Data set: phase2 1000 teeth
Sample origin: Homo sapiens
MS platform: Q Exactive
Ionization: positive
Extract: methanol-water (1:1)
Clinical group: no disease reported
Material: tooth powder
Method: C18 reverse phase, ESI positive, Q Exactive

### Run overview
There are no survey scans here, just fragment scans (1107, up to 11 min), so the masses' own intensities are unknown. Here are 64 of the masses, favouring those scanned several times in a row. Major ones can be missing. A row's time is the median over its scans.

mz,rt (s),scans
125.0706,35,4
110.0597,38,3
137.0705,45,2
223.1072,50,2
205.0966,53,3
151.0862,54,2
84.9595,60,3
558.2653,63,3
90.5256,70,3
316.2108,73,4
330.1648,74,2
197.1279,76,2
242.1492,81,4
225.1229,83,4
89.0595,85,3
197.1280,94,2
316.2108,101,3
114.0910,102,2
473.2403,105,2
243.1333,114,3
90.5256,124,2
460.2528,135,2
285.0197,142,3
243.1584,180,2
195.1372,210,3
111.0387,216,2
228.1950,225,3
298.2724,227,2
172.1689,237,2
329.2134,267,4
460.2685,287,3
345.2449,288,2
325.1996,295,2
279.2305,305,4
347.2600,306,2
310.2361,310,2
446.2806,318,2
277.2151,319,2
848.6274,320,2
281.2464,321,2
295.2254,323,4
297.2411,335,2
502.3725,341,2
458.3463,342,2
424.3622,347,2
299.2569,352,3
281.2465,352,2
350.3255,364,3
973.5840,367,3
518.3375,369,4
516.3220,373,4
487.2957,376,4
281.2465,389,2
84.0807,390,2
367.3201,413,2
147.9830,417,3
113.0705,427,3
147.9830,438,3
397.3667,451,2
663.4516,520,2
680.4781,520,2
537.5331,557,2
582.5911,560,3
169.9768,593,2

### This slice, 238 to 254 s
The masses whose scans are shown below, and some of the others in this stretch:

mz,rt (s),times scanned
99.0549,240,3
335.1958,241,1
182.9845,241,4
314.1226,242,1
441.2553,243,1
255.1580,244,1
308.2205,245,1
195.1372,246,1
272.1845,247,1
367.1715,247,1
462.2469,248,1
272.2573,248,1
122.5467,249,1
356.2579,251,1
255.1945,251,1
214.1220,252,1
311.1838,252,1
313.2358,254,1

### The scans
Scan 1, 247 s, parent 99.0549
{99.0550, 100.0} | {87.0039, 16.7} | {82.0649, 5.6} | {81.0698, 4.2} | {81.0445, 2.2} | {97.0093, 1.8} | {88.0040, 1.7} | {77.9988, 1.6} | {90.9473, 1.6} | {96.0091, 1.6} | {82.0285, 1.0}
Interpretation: Likely formula C4H6N2O ([M+H]+, ion C4H7N2O+).

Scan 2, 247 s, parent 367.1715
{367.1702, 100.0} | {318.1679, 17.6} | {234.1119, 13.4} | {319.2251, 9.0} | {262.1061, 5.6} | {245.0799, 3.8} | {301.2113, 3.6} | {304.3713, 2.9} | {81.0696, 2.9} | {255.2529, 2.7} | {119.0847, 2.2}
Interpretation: Best ion formula, uncertain: C17H28NaO7+. Another ion of the same compound would help confirm this.

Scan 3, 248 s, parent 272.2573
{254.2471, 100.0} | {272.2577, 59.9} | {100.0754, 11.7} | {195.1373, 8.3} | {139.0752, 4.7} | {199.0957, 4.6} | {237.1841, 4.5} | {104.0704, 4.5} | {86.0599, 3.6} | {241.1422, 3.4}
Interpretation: Likely formula C16H33NO2 ([M+H]+, ion C16H34NO2+).
Chance of each structure for C16H33NO2 [M+H]+: CCCCCCCCCCCCN1CCOC(O)C1 (in silico): 11%; other: 89%
Annotated peaks: 100.0754 C5H10NO+; 104.0704 C4H10NO2+; 254.2471 C16H32NO+ (loss of H2O); 272.2577 C16H34NO2+ precursor

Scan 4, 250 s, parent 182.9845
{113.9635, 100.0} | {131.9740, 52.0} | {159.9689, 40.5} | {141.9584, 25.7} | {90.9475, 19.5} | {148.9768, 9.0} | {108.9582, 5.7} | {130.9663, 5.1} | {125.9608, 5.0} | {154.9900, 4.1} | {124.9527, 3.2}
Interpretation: Reads as inorganic or metal-containing ion.

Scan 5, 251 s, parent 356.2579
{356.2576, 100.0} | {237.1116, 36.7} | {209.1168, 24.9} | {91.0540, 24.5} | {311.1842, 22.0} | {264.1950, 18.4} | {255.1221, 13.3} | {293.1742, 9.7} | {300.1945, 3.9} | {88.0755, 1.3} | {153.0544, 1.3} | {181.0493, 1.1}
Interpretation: Best ion formula, uncertain: C23H34NO2+. This scan alone may not settle the call.

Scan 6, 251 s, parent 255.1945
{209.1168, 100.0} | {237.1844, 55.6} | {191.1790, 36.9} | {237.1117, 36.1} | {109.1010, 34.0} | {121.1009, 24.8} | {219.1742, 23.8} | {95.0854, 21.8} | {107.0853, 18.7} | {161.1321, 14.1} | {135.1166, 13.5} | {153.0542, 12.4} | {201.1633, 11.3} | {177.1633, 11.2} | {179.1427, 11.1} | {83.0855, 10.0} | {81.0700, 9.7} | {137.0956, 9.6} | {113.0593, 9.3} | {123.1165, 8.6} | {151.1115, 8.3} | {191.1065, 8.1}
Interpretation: Composition C15H27O3+; not identified further.
Annotated peaks: 81.0700 C6H9+; 83.0855 C6H11+; 95.0854 C7H11+; 107.0853 C8H11+; 109.1010 C8H13+; 113.0593 C6H9O2+; 121.1009 C9H13+; 123.1165 C9H15+; 135.1166 C10H15+; 137.0956 C9H13O+; 151.1115 C10H15O+; 161.1321 C12H17+; 177.1633 C13H21+ (loss of C2H6O3); 179.1427 C12H19O+ (loss of C3H8O2); 191.1790 C14H23+ (loss of CH2O2 + H2O); 201.1633 C15H21+ (loss of 3 H2O); 219.1742 C15H23O+ (loss of 2 H2O); 237.1844 C15H25O2+ (loss of H2O)

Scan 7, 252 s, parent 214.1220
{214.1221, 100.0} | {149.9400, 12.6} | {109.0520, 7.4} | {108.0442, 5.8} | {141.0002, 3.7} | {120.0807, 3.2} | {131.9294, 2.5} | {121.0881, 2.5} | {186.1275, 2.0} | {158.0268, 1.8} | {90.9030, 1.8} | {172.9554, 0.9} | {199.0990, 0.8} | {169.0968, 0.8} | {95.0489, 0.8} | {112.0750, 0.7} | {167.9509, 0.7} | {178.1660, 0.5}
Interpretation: Likely formula C14H15NO ([M+H]+, ion C14H16NO+).

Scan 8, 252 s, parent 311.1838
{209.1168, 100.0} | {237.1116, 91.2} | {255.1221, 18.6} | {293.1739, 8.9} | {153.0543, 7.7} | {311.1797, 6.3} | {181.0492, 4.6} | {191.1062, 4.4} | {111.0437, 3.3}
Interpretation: Best ion formula, uncertain: C17H27O5+.
Annotated peaks: 153.0543 C8H9O3+; 181.0492 C9H9O4+; 191.1062 C12H15O2+; 209.1168 C12H17O3+; 237.1116 C13H17O4+ (loss of C4H10O); 255.1221 C13H19O5+ (loss of C4H8); 293.1739 C17H25O4+ (loss of H2O)

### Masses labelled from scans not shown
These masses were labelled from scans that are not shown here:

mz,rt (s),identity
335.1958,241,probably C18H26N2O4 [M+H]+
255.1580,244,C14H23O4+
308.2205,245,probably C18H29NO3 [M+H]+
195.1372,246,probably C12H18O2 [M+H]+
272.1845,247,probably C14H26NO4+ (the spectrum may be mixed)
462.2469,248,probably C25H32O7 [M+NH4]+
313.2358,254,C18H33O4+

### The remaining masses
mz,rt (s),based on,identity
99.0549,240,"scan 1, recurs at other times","probably C4H6N2O [M+H]+ (perhaps background, or a peak's tail)"
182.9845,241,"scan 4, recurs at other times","probably an inorganic or metal-containing ion (perhaps background, or a peak's tail)"
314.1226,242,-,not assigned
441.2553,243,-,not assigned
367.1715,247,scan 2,tentatively C17H28NaO7+
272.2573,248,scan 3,probably C16H33NO2 [M+H]+
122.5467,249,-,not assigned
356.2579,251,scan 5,tentatively C23H34NO2+
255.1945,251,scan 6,C15H27O3+
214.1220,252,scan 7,probably C14H15NO [M+H]+
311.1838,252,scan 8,tentatively C17H27O5+